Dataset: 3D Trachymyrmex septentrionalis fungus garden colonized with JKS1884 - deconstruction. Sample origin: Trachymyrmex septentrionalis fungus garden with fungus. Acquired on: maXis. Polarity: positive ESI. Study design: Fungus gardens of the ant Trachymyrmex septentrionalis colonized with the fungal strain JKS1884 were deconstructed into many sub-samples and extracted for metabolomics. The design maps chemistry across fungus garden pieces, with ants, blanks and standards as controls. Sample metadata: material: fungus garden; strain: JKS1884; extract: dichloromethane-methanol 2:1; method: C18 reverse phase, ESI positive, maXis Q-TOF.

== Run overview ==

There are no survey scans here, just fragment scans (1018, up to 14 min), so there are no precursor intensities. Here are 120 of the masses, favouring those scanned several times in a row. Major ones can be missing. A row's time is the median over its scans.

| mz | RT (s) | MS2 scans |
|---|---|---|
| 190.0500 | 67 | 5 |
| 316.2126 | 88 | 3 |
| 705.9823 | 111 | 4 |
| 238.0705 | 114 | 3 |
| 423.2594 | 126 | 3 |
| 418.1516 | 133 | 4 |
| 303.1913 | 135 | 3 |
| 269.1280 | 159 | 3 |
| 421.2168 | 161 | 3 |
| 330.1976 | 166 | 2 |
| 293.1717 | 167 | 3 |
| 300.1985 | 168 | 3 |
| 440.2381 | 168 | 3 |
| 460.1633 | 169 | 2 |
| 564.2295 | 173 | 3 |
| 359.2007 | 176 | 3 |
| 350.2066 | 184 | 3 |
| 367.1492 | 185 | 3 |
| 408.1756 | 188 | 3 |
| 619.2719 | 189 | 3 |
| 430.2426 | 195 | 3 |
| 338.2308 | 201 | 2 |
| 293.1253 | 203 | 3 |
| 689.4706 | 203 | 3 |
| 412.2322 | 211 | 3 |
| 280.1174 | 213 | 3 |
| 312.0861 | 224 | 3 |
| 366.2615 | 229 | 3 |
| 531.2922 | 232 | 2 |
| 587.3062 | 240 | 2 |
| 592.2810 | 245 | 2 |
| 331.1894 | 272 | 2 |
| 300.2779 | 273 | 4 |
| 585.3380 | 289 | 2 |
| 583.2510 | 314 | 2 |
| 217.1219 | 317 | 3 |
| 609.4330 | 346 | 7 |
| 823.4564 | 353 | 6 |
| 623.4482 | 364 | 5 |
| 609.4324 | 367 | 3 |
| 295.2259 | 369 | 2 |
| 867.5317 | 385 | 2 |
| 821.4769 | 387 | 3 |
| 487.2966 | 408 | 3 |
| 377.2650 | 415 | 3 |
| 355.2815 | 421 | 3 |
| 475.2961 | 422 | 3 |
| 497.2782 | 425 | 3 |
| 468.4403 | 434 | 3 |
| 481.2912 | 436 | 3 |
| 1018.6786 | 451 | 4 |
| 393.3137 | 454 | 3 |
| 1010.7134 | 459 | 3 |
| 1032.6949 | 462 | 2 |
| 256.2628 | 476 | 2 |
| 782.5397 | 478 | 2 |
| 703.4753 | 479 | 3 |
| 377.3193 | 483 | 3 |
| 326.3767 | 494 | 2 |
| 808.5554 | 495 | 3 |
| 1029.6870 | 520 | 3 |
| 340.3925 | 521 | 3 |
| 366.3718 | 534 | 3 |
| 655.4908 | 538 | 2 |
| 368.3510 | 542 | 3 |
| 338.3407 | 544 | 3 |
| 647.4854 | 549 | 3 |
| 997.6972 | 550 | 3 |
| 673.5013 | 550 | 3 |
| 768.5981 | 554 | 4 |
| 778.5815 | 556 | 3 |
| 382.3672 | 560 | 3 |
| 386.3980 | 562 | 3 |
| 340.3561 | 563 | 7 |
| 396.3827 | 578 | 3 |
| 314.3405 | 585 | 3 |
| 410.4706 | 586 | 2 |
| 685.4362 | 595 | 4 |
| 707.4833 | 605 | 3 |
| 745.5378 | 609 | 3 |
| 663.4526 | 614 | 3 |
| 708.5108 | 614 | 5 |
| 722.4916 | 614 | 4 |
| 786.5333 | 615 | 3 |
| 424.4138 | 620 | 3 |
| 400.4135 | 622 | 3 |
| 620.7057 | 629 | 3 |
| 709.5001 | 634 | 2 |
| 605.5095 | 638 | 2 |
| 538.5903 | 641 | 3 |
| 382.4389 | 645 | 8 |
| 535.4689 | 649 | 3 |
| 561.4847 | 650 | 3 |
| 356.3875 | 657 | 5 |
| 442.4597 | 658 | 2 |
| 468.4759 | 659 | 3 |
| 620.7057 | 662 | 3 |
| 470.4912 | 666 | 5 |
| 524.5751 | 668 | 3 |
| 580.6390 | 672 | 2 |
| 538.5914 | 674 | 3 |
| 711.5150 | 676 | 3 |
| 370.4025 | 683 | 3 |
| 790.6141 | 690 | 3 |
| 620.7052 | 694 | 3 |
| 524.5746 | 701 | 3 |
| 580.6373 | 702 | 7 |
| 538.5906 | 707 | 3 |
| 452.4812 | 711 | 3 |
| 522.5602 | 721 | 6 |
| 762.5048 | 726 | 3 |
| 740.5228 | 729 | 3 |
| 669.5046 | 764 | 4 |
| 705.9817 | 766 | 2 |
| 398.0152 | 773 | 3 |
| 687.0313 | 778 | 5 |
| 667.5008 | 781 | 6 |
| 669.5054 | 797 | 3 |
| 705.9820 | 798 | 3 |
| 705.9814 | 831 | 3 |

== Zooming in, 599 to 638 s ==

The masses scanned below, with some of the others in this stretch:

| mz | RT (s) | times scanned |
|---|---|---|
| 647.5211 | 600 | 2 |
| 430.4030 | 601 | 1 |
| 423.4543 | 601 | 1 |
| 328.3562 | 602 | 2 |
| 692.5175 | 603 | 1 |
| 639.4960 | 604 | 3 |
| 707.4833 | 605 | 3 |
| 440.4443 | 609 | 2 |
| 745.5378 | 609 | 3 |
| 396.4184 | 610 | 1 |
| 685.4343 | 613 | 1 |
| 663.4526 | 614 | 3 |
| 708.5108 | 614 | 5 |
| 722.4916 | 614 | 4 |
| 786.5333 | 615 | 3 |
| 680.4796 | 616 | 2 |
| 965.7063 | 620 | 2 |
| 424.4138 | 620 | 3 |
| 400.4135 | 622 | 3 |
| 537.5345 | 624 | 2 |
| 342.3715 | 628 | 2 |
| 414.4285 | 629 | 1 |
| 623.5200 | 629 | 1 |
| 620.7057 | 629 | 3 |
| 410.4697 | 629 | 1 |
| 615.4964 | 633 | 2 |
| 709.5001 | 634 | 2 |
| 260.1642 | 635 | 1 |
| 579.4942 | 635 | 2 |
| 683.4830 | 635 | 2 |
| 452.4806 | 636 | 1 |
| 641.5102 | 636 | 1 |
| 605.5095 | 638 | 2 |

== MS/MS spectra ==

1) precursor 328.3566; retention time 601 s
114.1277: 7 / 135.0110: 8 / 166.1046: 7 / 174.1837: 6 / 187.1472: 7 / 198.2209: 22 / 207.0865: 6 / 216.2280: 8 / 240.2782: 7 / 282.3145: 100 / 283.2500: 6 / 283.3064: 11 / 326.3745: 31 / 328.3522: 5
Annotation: Likely formula C21H45NO ([M+H]+, ion C21H46NO+). This scan alone may not settle the call.
Peak assignments: 114.1277 C7H16N+; 198.2209 C13H28N+ (loss of C8H18O); 282.3145 C19H40N+ (loss of C2H6O)

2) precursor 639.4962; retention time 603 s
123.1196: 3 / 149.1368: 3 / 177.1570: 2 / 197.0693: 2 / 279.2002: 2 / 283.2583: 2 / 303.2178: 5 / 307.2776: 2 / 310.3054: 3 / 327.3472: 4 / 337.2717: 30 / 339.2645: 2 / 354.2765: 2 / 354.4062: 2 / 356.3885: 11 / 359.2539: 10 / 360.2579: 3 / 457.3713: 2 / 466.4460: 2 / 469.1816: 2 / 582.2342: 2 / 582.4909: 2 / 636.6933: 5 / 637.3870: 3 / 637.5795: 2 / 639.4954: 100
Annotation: Tentative composition C41H67O5+. This scan alone may not settle the call.

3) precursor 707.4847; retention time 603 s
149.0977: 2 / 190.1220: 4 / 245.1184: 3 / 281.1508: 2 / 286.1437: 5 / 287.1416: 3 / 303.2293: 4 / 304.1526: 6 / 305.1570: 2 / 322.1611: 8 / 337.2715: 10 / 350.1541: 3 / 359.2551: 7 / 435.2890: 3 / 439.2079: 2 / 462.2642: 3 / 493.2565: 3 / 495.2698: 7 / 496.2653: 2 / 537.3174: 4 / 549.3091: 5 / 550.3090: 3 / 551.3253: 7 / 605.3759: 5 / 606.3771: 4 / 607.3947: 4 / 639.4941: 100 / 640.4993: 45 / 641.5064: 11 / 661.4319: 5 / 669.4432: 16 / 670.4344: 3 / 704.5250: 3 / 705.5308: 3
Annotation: Tentative composition C42H68NaO7+. Another ion of the same compound would help confirm this.
Peak assignments: 337.2715 C19H38NaO3+; 359.2551 C21H36NaO3+; 495.2698 C28H40NaO6+

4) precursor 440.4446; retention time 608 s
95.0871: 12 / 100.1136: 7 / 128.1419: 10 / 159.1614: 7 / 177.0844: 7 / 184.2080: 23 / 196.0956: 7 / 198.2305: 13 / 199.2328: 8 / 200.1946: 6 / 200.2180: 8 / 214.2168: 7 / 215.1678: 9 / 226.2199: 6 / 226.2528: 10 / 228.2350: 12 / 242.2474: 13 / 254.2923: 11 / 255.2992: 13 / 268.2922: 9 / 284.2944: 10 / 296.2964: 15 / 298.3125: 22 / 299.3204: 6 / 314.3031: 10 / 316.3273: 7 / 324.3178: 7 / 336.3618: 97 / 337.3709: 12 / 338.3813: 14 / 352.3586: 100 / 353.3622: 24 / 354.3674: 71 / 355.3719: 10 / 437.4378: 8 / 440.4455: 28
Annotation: Tentative composition C28H58NO2+.
Peak assignments: 214.2168 C13H28NO+; 226.2528 C15H32N+; 242.2474 C15H32NO+ (loss of C13H26O); 284.2944 C18H38NO+ (loss of C10H20O); 296.2964 C19H38NO+ (loss of C9H20O); 298.3125 C19H40NO+ (loss of C9H18O); 336.3618 C23H46N+ (loss of C5H12O2); 352.3586 C23H46NO+ (loss of C5H12O); 440.4455 C28H58NO2+ (precursor)

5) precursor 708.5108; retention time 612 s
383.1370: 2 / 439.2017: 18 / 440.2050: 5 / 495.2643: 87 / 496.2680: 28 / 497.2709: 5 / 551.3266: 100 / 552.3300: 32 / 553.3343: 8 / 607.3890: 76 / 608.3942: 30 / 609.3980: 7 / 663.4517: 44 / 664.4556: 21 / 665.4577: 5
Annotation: Tentative formulas, best first: C44H71NO4P+, score 0.09.

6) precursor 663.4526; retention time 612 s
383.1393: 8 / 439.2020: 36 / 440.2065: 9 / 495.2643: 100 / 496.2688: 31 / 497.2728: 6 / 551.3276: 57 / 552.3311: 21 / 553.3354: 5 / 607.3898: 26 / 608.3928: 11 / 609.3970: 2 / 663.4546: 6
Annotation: C42H63O4P, seen as [M+H]+. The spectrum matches Tris(2,4-di-tert-butylphenyl)phosphate, CC(C)(C)c1ccc(OP(=O)(Oc2ccc(C(C)(C)C)cc2C(C)(C)C)Oc2ccc(C(C)(C)C)cc2C(C)(C)C)c(C(C)(C)C)c1 (MSI level 2). Regioisomers cannot be ruled out by MS2. Belongs to Organic phosphoric acids and derivatives.
Peak assignments: 383.1393 C22H24O4P+; 439.2020 C26H32O4P+; 495.2643 C30H40O4P+ (loss of C12H24); 551.3276 C34H48O4P+ (loss of C8H16); 607.3898 C38H56O4P+ (loss of C4H8); 663.4546 C42H64O4P+ (precursor)

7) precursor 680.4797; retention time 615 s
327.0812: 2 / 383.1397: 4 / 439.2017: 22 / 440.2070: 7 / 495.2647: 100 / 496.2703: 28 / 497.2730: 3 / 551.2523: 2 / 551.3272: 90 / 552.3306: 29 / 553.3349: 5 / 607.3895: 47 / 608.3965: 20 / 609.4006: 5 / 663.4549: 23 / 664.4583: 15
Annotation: Appears at about the same time as scan 6, and the two masses fit one molecule, C42H63O4P, as [M+H]+ there and [M+NH4]+ here. Likely Tris(2,4-di-tert-butylphenyl)phosphate, CC(C)(C)c1ccc(OP(=O)(Oc2ccc(C(C)(C)C)cc2C(C)(C)C)Oc2ccc(C(C)(C)C)cc2C(C)(C)C)c(C(C)(C)C)c1 (C42H63O4P, [M+NH4]+). Class: Organic phosphoric acids and derivatives.
Candidates for C42H63O4P [M+NH4]+, with the chance of each: Tris(2,4-di-tert-butylphenyl)phosphate, CC(C)(C)c1ccc(OP(=O)(Oc2ccc(C(C)(C)C)cc2C(C)(C)C)Oc2ccc(C(C)(C)C)cc2C(C)(C)C)c(C(C)(C)C)c1, p=80%; something else, p=20%
Peak assignments: 383.1397 C22H24O4P+; 439.2017 C26H32O4P+; 495.2647 C30H40O4P+ (loss of C12H27N); 551.3272 C34H48O4P+ (loss of C8H19N); 607.3895 C38H56O4P+ (loss of C4H11N); 608.3965 C38H57O4P+•; 663.4549 C42H64O4P+ (loss of NH3)

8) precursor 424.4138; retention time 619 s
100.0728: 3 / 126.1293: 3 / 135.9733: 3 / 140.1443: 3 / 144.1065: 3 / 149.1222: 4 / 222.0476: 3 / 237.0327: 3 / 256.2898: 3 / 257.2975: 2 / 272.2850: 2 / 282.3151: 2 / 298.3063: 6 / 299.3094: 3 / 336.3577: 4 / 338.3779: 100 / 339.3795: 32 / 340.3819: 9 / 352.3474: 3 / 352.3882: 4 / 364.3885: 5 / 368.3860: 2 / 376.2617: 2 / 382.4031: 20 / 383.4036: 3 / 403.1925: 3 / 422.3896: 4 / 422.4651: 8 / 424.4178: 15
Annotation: Tentative composition C27H54NO2+. This scan alone may not settle the call.
Peak assignments: 338.3779 C23H48N+ (loss of C4H6O2); 382.4031 C25H52NO+ (loss of C2H2O); 424.4178 C27H54NO2+ (precursor)

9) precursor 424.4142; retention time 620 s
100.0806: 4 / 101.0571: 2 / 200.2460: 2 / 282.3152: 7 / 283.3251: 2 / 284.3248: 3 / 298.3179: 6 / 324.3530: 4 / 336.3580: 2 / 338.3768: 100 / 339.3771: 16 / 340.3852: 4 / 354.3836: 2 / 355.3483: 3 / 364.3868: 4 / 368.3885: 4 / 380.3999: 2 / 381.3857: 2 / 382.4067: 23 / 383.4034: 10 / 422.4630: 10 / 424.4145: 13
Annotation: Tentative composition C27H54NO2+. This scan alone may not settle the call.
Peak assignments: 282.3152 C19H40N+ (loss of C8H14O2); 338.3768 C23H48N+ (loss of C4H6O2); 382.4067 C25H52NO+ (loss of C2H2O); 424.4145 C27H54NO2+ (precursor)

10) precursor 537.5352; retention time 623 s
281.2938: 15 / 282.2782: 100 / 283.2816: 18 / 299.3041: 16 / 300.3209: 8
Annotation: Tentative formulas, best first: C34H69N2O2+, score 0.16.

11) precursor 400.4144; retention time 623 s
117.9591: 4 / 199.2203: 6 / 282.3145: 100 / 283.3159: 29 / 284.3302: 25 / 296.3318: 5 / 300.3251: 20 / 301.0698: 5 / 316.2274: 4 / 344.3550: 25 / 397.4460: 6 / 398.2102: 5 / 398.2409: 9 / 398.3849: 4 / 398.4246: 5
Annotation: Tentative formulas, best first: C25H54NO2+, score 0.66. If right, neutral C25H53NO2, [M+H]+. Assuming C25H54NO2+: assigned ions: 300.3251 C19H42NO+, 296.3318 C20H42N+, 284.3302 C19H42N+, 282.3145 C19H40N+.

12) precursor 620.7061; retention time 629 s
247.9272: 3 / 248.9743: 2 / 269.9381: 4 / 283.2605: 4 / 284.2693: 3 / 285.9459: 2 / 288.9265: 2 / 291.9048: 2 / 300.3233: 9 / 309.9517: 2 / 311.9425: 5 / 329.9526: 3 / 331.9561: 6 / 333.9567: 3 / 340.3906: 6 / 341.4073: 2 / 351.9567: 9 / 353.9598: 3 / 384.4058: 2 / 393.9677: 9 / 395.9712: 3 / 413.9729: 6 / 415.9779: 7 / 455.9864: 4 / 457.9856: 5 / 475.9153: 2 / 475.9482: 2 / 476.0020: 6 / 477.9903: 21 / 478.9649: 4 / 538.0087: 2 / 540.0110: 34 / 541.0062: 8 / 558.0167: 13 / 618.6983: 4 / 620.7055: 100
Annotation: Reads as inorganic or metal-containing ion.

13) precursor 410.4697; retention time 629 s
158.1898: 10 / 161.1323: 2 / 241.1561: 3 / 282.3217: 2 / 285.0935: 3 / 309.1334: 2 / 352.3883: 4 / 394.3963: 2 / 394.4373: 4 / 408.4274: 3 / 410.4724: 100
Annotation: Small ions: 161.1323 C12H17+, 158.1898 C10H24N+.

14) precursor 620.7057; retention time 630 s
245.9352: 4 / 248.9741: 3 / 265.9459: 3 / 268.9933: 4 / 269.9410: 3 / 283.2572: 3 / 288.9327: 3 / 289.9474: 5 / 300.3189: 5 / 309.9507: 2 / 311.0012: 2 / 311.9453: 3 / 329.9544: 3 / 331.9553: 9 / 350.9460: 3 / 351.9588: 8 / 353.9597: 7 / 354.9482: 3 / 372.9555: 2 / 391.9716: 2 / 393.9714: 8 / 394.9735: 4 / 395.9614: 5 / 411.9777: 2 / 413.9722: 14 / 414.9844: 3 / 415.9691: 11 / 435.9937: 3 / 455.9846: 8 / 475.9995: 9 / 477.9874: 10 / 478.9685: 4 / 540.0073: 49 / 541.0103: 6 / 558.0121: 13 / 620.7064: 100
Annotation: Reads as inorganic or metal-containing ion.

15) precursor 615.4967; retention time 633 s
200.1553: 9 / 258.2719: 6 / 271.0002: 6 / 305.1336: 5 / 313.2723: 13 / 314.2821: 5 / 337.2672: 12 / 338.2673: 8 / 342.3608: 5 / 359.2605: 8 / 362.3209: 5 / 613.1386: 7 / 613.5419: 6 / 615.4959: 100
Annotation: Tentative composition C39H67O5+. This scan alone may not settle the call.

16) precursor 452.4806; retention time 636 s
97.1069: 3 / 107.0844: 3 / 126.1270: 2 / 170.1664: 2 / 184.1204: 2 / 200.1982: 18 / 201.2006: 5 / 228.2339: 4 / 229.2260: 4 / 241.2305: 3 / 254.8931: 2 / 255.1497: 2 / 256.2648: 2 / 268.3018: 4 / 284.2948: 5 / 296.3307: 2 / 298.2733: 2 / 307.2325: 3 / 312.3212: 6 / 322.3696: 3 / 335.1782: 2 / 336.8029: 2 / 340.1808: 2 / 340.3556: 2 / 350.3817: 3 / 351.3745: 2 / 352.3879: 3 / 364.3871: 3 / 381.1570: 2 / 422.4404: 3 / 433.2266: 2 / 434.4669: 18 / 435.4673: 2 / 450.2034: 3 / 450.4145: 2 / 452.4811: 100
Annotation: Tentative composition C30H62NO+. This scan alone may not settle the call.

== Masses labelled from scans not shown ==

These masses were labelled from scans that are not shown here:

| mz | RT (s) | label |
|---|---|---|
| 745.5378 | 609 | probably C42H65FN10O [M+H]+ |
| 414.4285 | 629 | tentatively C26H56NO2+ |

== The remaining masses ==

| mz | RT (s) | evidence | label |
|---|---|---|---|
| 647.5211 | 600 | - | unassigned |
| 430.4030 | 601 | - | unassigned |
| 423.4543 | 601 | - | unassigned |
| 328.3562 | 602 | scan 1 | probably C21H45NO [M+H]+ |
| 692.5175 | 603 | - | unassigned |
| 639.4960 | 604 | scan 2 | tentatively C41H67O5+ |
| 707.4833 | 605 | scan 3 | tentatively C42H68NaO7+ |
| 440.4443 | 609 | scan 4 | tentatively C28H58NO2+ |
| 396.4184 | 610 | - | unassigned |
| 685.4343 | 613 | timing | probably [M+Na]+ of the molecule that gives 663.4526 (putatively Tris(2,4-di-tert-butylphenyl)phosphate), usually a lab contaminant |
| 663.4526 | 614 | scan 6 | putatively Tris(2,4-di-tert-butylphenyl)phosphate, C42H63O4P [M+H]+, usually a lab contaminant |
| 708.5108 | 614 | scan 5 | unassigned |
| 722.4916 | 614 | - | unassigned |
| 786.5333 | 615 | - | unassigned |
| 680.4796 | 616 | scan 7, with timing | probably [M+NH4]+ of the molecule that gives 663.4526 (putatively Tris(2,4-di-tert-butylphenyl)phosphate), usually a lab contaminant |
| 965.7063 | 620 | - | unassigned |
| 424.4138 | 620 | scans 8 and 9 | tentatively C27H54NO2+ |
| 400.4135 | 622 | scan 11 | unassigned |
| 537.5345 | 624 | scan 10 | unassigned |
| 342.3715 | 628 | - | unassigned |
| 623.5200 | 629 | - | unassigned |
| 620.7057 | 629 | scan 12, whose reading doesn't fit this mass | unassigned |
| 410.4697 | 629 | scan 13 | unassigned |
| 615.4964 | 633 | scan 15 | tentatively C39H67O5+ |
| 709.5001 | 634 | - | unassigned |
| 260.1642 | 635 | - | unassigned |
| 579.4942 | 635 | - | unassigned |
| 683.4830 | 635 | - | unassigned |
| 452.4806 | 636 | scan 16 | tentatively C30H62NO+ |
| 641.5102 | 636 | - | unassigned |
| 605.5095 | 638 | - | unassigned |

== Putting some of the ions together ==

- At 614 s, 3 masses probably come from one molecule, putatively Tris(2,4-di-tert-butylphenyl)phosphate (C42H63O4P), usually a lab contaminant: 663.4526 [M+H]+, 685.4343 [M+Na]+ and 680.4796 [M+NH4]+.